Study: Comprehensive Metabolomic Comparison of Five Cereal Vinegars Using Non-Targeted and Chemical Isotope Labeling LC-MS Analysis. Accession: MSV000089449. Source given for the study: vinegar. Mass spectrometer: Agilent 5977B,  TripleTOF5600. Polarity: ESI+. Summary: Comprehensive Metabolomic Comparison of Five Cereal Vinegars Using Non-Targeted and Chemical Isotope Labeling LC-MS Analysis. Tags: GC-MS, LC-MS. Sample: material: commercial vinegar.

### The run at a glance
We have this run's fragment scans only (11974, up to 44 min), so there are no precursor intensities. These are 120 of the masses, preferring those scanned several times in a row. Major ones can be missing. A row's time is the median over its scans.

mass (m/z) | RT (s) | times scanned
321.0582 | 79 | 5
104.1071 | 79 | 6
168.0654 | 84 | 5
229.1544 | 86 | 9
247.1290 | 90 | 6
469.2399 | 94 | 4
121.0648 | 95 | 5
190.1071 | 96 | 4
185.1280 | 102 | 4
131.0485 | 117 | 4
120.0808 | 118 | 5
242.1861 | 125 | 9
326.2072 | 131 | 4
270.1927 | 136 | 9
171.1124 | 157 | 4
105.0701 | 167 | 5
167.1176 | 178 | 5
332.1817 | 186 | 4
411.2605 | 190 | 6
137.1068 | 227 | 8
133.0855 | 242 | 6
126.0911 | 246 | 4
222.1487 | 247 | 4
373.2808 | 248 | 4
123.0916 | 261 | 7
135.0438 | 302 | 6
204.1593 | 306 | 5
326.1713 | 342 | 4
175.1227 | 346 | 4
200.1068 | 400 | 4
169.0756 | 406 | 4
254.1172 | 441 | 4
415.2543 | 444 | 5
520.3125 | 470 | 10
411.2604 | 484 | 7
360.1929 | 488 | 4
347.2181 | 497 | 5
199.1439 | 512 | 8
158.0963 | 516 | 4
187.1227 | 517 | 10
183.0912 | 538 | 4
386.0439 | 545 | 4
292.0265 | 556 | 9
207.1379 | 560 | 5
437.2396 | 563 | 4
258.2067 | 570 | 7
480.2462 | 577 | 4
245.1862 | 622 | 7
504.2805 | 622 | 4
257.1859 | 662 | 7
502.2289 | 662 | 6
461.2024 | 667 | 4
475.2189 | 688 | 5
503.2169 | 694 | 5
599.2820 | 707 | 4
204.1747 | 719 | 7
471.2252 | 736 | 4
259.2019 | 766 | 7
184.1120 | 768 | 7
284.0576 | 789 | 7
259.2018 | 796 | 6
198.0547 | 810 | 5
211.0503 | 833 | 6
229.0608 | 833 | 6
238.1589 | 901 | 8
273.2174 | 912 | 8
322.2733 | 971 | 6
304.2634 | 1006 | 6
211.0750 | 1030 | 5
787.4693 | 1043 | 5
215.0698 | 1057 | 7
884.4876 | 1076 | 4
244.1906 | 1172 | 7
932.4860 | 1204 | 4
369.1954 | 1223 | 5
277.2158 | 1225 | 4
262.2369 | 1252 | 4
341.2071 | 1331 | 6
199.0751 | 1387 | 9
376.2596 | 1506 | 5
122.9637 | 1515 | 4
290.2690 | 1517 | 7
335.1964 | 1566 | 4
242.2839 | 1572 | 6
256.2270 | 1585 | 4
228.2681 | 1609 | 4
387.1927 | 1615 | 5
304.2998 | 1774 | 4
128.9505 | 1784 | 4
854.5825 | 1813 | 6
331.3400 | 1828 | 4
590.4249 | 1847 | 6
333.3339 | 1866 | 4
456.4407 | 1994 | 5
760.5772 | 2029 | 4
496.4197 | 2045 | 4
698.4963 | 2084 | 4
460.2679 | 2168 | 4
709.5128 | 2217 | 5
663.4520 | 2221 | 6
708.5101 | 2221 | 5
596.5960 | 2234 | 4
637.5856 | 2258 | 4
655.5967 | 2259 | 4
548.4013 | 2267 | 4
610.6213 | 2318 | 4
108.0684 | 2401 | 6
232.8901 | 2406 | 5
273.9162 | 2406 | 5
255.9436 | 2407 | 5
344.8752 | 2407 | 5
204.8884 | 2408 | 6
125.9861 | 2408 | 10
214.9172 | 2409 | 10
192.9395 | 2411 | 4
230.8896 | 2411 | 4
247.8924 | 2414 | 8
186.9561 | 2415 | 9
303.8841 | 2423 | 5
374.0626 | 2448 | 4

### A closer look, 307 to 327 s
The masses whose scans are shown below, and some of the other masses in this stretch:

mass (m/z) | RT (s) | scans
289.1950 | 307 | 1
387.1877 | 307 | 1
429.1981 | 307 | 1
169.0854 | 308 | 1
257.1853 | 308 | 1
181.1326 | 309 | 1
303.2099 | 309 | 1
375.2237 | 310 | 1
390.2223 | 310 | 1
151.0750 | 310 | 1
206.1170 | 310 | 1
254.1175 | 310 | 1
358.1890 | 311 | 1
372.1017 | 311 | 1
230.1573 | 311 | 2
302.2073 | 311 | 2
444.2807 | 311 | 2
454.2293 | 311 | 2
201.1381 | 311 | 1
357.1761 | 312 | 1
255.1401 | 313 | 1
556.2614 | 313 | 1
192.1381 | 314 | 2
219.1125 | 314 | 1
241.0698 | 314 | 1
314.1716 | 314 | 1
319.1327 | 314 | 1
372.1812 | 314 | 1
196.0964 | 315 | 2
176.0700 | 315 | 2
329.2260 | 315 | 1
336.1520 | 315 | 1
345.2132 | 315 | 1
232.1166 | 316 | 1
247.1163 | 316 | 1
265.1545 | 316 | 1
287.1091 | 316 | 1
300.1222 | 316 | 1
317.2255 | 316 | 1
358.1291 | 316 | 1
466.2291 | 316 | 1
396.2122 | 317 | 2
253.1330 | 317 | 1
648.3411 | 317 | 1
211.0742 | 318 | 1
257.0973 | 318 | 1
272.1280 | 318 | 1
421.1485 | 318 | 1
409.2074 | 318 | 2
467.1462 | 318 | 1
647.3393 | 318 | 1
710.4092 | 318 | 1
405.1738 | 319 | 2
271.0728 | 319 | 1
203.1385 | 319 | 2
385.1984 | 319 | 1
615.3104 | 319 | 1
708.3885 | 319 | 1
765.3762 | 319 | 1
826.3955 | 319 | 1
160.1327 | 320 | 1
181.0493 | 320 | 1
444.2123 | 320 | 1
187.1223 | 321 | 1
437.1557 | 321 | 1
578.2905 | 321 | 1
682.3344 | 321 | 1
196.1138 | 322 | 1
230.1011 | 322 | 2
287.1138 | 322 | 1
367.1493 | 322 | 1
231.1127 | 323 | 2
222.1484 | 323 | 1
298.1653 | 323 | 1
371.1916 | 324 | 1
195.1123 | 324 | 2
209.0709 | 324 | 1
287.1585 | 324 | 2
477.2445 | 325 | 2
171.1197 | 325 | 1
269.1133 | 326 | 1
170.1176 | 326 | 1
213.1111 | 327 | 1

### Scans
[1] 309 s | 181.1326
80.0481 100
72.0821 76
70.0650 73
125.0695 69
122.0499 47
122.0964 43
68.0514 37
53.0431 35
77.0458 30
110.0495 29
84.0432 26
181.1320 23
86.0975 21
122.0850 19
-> Mass differences fit C4H8 to 125.0695. Fragments with one fitting formula: 122.0964 C8H12N+, 86.0975 C5H12N+, 70.0650 C4H8N+. Commonly read as 86.0975 (leucine or isoleucine immonium), 70.0650 (proline immonium), though other structures fit. No formula scored well. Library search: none.

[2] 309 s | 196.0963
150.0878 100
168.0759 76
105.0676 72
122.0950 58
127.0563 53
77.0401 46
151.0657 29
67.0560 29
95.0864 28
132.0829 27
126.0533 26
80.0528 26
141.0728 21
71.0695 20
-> The ion is C10H14NO3+.

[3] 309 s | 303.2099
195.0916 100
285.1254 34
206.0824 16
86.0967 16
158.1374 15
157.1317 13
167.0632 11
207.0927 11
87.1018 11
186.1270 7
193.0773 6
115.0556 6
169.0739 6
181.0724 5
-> Ion formula probably C14H28N3O4+. The selected precursor is its M+1 isotope peak.

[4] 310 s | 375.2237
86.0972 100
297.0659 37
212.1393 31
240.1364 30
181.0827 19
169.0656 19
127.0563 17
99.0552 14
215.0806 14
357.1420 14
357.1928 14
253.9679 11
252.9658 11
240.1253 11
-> Fragments with one fitting formula: 99.0552 C4H7N2O+, 86.0972 C5H12N+. Commonly read as 86.0972 (leucine or isoleucine immonium), though other structures fit. No formula scored well. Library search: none.

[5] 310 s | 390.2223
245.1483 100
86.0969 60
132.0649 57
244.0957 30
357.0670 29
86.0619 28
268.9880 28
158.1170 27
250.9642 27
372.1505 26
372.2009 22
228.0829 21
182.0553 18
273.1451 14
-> Fragments with one fitting formula: 132.0649 C5H10NO3+, 86.0969 C5H12N+. Commonly read as 86.0969 (leucine or isoleucine immonium), though other structures fit. No formula scored well. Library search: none.

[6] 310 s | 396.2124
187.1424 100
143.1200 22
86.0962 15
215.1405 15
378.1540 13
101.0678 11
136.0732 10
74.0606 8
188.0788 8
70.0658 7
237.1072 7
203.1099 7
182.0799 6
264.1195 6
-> Fragments with one fitting formula: 86.0962 C5H12N+, 74.0606 C3H8NO+, 70.0658 C4H8N+. Commonly read as 86.0962 (leucine or isoleucine immonium), though other structures fit. No formula scored well. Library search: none.

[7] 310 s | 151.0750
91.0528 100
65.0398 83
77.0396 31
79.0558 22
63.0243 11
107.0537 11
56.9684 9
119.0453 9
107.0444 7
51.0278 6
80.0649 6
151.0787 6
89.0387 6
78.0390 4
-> The ion is C9H11O2+.

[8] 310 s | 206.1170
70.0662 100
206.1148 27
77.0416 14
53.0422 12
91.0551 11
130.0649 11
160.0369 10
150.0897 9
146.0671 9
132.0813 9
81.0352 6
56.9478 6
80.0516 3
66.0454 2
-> Ion formula probably C12H16NO2+. Estimated probability 0.57.
Chance of each structure for C12H15NO2 [M+H]+:
(3-methylphenyl) pyrrolidine-2-carboxylate, Cc1cccc(OC(=O)C2CCCN2)c1 (34%)
(4-methylphenyl) pyrrolidine-2-carboxylate, Cc1ccc(OC(=O)C2CCCN2)cc1 (6%)
other (60%)
Peak assignments:
70.0662 = C4H8N+
91.0551 = C7H7+
130.0649 = C9H8N+ (loss of C3H8O2)
132.0813 = C9H10N+ (loss of C3H6O2)

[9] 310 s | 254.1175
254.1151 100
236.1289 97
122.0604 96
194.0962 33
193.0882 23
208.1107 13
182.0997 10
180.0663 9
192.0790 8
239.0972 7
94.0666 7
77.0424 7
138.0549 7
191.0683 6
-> Mass differences fit C2H4O2 to 194.0962. No formula scored well. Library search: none.

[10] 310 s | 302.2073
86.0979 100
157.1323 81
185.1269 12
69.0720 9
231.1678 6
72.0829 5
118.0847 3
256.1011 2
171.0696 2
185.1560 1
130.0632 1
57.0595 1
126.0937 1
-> Ion formula probably C14H28N3O4+. The call may need more than this one scan.

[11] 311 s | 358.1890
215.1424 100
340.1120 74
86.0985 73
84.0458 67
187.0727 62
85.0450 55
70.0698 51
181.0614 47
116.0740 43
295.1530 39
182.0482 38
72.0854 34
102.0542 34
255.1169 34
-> Fragments with one fitting formula: 102.0542 C4H8NO2+. No formula scored well. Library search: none.

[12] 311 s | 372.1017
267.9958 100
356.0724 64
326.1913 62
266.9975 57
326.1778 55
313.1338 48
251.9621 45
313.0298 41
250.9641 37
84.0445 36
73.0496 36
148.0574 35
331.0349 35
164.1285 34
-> Mass differences fit C3H9N to 313.0298. Fragments with one fitting formula: 164.1285 C7H18NO3+, 84.0445 C4H6NO+. Commonly read as 84.0445 (glutamate or glutamine fragment), though other structures fit. No formula scored well. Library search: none.

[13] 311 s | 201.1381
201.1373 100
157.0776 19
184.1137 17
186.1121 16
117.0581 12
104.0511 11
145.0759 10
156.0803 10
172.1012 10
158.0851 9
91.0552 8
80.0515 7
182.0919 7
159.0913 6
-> Mass differences fit C3H6 to 159.0913, C2H7N to 156.0803, C4H8 to 145.0759. Fragments with one fitting formula: 159.0913 C10H11N2+, 145.0759 C9H9N2+, 91.0552 C7H7+. Commonly read as 159.0913 (tryptophan immonium), 91.0552 (benzyl or tropylium), though other structures fit. No formula scored well. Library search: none.

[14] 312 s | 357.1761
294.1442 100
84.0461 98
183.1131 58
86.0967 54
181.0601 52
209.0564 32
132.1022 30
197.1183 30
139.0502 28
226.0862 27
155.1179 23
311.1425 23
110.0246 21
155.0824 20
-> Likely formula C15H24N4O6 ([M+H]+, ion C15H25N4O6+). Estimated probability 0.94.
Peak assignments:
86.0967 = C5H12N+
110.0246 = C5H4NO2+
132.1022 = C6H14NO2+
139.0502 = C6H7N2O2+
155.0824 = C7H11N2O2+
155.1179 = C8H15N2O+
181.0601 = C8H9N2O3+
183.1131 = C9H15N2O2+
197.1183 = C11H17O3+
209.0564 = C9H9N2O4+
226.0862 = C14H12NO2+
294.1442 = C14H20N3O4+ (loss of CH5NO2)

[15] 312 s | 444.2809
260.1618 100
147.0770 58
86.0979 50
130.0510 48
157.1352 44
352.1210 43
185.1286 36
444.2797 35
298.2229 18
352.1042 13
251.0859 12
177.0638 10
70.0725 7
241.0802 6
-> Likely formula C20H37N5O6 ([M+H]+, ion C20H38N5O6+). Estimated probability 0.95.
Peak assignments:
130.0510 = C5H8NO3+
147.0770 = C5H11N2O3+
185.1286 = C9H17N2O2+
260.1618 = C11H22N3O4+
298.2229 = C14H28N5O2+
444.2797 = precursor

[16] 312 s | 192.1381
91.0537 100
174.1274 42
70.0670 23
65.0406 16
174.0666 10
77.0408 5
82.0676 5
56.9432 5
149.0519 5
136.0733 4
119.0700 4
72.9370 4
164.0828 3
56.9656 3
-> Likely formula C12H17NO ([M+H]+, ion C12H18NO+). Estimated probability 0.94.
Peak assignments:
91.0537 = C7H7+
174.1274 = C12H16N+ (loss of H2O)

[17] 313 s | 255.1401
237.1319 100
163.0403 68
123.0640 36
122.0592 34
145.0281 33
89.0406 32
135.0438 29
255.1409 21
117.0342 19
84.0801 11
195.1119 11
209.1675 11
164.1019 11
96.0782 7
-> Ion formula probably C13H20NO4+. The selected precursor is its M+1 isotope peak.

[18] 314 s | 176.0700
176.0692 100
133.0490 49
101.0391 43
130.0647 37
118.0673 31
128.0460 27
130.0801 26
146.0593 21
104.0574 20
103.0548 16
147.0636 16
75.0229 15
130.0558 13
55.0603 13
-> Mass differences fit CH2O to 146.0593, CH2O2 to 130.0647, C2H5NO2 to 101.0391. Fragments with one fitting formula: 130.0647 C9H8N+, 103.0548 C8H7+, 101.0391 C8H5+. Commonly read as 130.0647 (indole methylene), though other structures fit. No formula scored well. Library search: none.

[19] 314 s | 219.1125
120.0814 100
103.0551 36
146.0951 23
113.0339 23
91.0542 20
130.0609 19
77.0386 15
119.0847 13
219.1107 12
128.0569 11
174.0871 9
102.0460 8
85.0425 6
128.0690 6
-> Likely formula C12H14N2O2 ([M+H]+, ion C12H15N2O2+). Estimated probability 0.94. Likely class: Carboxylic acids and derivatives.
Chance of each structure for C12H14N2O2 [M+H]+:
Cyclo(L-Phe-Ala), CC1NC(=O)C(Cc2ccccc2)NC1=O (26%)
other (74%)
Peak assignments:
77.0386 = C6H5+
91.0542 = C7H7+
103.0551 = C8H7+
113.0339 = C4H5N2O2+
119.0847 = C9H11+
120.0814 = C8H10N+ (loss of C4H5NO2)
219.1107 = precursor

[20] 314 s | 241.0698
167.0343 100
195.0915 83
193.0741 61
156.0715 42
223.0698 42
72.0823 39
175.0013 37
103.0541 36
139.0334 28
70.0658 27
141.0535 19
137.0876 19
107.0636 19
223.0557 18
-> Fragments with one fitting formula: 103.0541 C8H7+, 70.0658 C4H8N+. Commonly read as 70.0658 (proline immonium), though other structures fit. No formula scored well. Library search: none.

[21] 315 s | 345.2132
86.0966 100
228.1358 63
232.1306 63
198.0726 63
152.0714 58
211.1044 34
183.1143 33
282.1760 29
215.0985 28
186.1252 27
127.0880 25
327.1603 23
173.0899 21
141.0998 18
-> Fragments with one fitting formula: 152.0714 C8H10NO2+, 86.0966 C5H12N+. Commonly read as 86.0966 (leucine or isoleucine immonium), though other structures fit. No formula scored well. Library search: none.

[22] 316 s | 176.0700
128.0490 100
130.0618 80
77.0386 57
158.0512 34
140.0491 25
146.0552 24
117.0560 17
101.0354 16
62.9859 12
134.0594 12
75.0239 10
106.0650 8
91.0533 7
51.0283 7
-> Likely formula C10H9NO2 ([M+H]+, ion C10H10NO2+). Estimated probability 0.96.
Peak assignments:
77.0386 = C6H5+ (loss of C4H5NO2)
91.0533 = C7H7+ (loss of C3H3NO2)
106.0650 = C7H8N+ (loss of C3H2O2)
128.0490 = C9H6N+ (loss of CH4O2)
134.0594 = C8H8NO+ (loss of C2H2O)
140.0491 = C10H6N+ (loss of 2 H2O)

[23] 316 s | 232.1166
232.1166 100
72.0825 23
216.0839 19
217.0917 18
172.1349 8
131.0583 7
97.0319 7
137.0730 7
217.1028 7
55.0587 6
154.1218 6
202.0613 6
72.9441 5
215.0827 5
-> Ion formula probably C13H15N2O2+. The selected precursor is its M+1 isotope peak.

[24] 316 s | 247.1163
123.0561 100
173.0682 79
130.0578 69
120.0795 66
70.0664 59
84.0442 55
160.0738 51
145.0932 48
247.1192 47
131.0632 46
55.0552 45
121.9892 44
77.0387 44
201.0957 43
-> Fragments with one fitting formula: 84.0442 C4H6NO+, 77.0387 C6H5+, 55.0552 C4H7+. Commonly read as 84.0442 (glutamate or glutamine fragment), though other structures fit. No formula scored well. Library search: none.

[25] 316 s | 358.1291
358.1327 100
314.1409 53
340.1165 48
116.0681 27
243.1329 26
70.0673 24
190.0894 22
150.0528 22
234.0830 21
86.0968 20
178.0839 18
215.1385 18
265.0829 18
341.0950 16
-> Mass differences fit CO2 to 314.1409. Fragments with one fitting formula: 86.0968 C5H12N+. Commonly read as 86.0968 (leucine or isoleucine immonium), though other structures fit. No formula scored well. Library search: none.

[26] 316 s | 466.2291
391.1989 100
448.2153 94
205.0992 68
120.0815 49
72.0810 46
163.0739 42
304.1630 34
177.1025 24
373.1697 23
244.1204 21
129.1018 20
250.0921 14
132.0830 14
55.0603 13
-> Mass differences fit C2H5NO2 to 391.1989. Fragments with one fitting formula: 120.0815 C8H10N+, 72.0810 C4H10N+. Commonly read as 120.0815 (phenylalanine immonium), though other structures fit. No formula scored well. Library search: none.

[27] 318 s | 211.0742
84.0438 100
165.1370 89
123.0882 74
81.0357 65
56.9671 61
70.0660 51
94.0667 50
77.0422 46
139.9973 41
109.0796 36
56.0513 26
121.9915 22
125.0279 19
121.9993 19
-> Fragments with one fitting formula: 70.0660 C4H8N+. Commonly read as 70.0660 (proline immonium), though other structures fit. No formula scored well. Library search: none.

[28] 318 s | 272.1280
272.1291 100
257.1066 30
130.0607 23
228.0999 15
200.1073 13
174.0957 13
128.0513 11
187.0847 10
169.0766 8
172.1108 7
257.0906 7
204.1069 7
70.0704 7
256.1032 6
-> Likely formula C16H17NO3 ([M+H]+, ion C16H18NO3+).

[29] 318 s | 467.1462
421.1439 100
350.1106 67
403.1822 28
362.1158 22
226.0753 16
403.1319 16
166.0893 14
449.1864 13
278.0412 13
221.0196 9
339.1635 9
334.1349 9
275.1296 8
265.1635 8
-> Mass differences fit CH2O2 to 421.1439, CH2O2 + H2O to 403.1319. Candidate ion formulas, none certain: C25H27N2O3S2+ 0.15. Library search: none.

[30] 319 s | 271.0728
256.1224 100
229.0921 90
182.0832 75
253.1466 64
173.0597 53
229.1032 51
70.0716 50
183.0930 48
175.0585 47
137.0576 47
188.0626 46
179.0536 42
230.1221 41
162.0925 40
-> No formula scored well. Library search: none.

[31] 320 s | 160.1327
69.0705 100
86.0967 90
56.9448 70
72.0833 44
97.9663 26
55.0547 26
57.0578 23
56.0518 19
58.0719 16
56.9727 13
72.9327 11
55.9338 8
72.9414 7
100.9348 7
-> The ion is C8H18NO2+. Estimated probability 1.00. Likely class: Carboxylic acids and derivatives.
Peak assignments:
55.0547 = C4H7+
69.0705 = C5H9+ (loss of C3H9NO2)
86.0967 = C5H12N+ (loss of C3H6O2)

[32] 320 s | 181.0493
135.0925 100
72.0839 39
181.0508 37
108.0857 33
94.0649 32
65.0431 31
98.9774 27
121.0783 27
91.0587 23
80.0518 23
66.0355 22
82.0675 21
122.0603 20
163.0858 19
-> No formula scored well. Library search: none.

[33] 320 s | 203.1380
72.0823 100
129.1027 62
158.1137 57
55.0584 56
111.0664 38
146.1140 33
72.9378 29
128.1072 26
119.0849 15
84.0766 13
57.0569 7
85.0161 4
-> Likely formula C9H18N2O3 ([M+H]+, ion C9H19N2O3+). Some main peaks are unassigned, so the spectrum may be mixed.

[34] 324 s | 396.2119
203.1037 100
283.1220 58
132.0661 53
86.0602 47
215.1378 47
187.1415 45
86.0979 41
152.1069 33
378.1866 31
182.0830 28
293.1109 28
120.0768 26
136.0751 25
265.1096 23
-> Ion formula probably C19H30N3O6+. Estimated probability 0.54.
Chance of each structure for C19H29N3O6 [M+H]+:
Thr-Ile-Tyr, CCC(C)C(NC(=O)C(N)C(C)O)C(=O)NC(Cc1ccc(O)cc1)C(=O)O (13%)
Thr-Leu-Tyr, CC(C)CC(NC(=O)C(N)C(C)O)C(=O)NC(Cc1ccc(O)cc1)C(=O)O (6%)
Leu-Thr-Tyr, CC(C)CC(N)C(=O)NC(C(=O)NC(Cc1ccc(O)cc1)C(=O)O)C(C)O (4%)
other (77%)
Peak assignments:
86.0602 = C4H8NO+
120.0768 = C3H10N3O2+
132.0661 = C5H10NO3+
136.0751 = C8H10NO+
152.1069 = C9H14NO+
182.0830 = C12H10N2+•
203.1037 = C8H15N2O4+
215.1378 = C10H19N2O3+
265.1096 = C17H15NO2+•
283.1220 = C17H17NO3+•

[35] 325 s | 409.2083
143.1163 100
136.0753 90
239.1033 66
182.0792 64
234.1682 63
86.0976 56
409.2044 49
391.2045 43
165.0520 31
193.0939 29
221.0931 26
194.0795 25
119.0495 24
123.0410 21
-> Likely formula C19H28N4O6 ([M+H]+, ion C19H29N4O6+). Estimated probability 0.74.
Peak assignments:
86.0976 = C5H12N+
119.0495 = C8H7O+
123.0410 = C2H7N2O4+
136.0753 = C8H10NO+
165.0520 = C4H9N2O5+
193.0939 = C5H13N4O4+
221.0931 = C11H13N2O3+
239.1033 = C11H15N2O4+
409.2044 = precursor

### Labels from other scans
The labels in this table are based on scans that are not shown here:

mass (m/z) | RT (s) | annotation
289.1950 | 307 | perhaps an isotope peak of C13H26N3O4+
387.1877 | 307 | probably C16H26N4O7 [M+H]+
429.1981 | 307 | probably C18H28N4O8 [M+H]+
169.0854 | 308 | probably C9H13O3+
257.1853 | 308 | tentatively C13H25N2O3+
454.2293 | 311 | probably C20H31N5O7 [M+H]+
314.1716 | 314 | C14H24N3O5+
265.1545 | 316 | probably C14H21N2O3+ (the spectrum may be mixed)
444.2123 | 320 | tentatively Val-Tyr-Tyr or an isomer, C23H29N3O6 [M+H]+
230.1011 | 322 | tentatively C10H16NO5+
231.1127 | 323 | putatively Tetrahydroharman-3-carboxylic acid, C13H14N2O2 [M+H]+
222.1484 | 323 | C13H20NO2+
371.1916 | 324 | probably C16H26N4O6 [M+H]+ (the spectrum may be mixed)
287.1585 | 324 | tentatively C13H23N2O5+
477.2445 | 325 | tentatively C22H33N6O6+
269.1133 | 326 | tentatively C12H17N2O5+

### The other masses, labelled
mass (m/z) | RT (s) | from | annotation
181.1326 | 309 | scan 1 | unknown
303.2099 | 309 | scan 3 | perhaps an isotope peak of C14H28N3O4+
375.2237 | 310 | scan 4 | unknown
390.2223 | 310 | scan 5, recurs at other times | unknown (perhaps background, or a peak's tail)
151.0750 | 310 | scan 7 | probably C9H11O2+
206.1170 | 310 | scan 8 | tentatively C12H16NO2+
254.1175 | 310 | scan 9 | unknown
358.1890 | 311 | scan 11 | unknown
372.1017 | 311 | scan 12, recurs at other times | unknown (perhaps background, or a peak's tail)
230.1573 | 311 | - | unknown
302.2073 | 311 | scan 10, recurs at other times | tentatively C14H28N3O4+ (perhaps background, or a peak's tail)
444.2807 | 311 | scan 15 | probably C20H37N5O6 [M+H]+
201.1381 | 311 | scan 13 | unknown
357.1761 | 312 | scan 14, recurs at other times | probably C15H24N4O6 [M+H]+ (perhaps background, or a peak's tail)
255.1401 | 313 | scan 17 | perhaps an isotope peak of C13H20NO4+
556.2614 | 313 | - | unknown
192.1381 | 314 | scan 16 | probably C12H17NO [M+H]+
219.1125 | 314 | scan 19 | probably C12H14N2O2 [M+H]+
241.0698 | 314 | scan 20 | unknown
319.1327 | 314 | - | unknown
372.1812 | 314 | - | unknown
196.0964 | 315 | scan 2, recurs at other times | probably C10H14NO3+ (perhaps background, or a peak's tail)
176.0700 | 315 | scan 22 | probably C10H9NO2 [M+H]+
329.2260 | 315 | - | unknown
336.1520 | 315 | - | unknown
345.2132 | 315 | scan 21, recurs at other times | unknown (perhaps background, or a peak's tail)
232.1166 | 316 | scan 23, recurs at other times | perhaps an isotope peak of C13H15N2O2+ (perhaps background, or a peak's tail)
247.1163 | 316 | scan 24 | unknown
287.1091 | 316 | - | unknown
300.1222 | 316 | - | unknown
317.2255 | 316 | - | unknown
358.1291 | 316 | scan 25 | unknown
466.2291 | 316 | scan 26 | unknown
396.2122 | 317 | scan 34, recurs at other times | tentatively C19H30N3O6+ (perhaps background, or a peak's tail)
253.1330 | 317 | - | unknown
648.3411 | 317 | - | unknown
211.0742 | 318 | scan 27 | unknown
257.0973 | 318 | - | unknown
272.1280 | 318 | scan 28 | probably C16H17NO3 [M+H]+
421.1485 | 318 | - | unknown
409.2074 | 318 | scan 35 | probably C19H28N4O6 [M+H]+
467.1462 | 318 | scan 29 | unknown
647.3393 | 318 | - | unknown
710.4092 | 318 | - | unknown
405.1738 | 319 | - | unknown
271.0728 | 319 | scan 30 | unknown
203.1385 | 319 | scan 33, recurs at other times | probably C9H18N2O3 [M+H]+ (the spectrum may be mixed) (perhaps background, or a peak's tail)
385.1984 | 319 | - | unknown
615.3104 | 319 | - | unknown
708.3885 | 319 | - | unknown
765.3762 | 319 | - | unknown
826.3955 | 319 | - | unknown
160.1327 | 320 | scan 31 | C8H18NO2+
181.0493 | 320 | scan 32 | unknown
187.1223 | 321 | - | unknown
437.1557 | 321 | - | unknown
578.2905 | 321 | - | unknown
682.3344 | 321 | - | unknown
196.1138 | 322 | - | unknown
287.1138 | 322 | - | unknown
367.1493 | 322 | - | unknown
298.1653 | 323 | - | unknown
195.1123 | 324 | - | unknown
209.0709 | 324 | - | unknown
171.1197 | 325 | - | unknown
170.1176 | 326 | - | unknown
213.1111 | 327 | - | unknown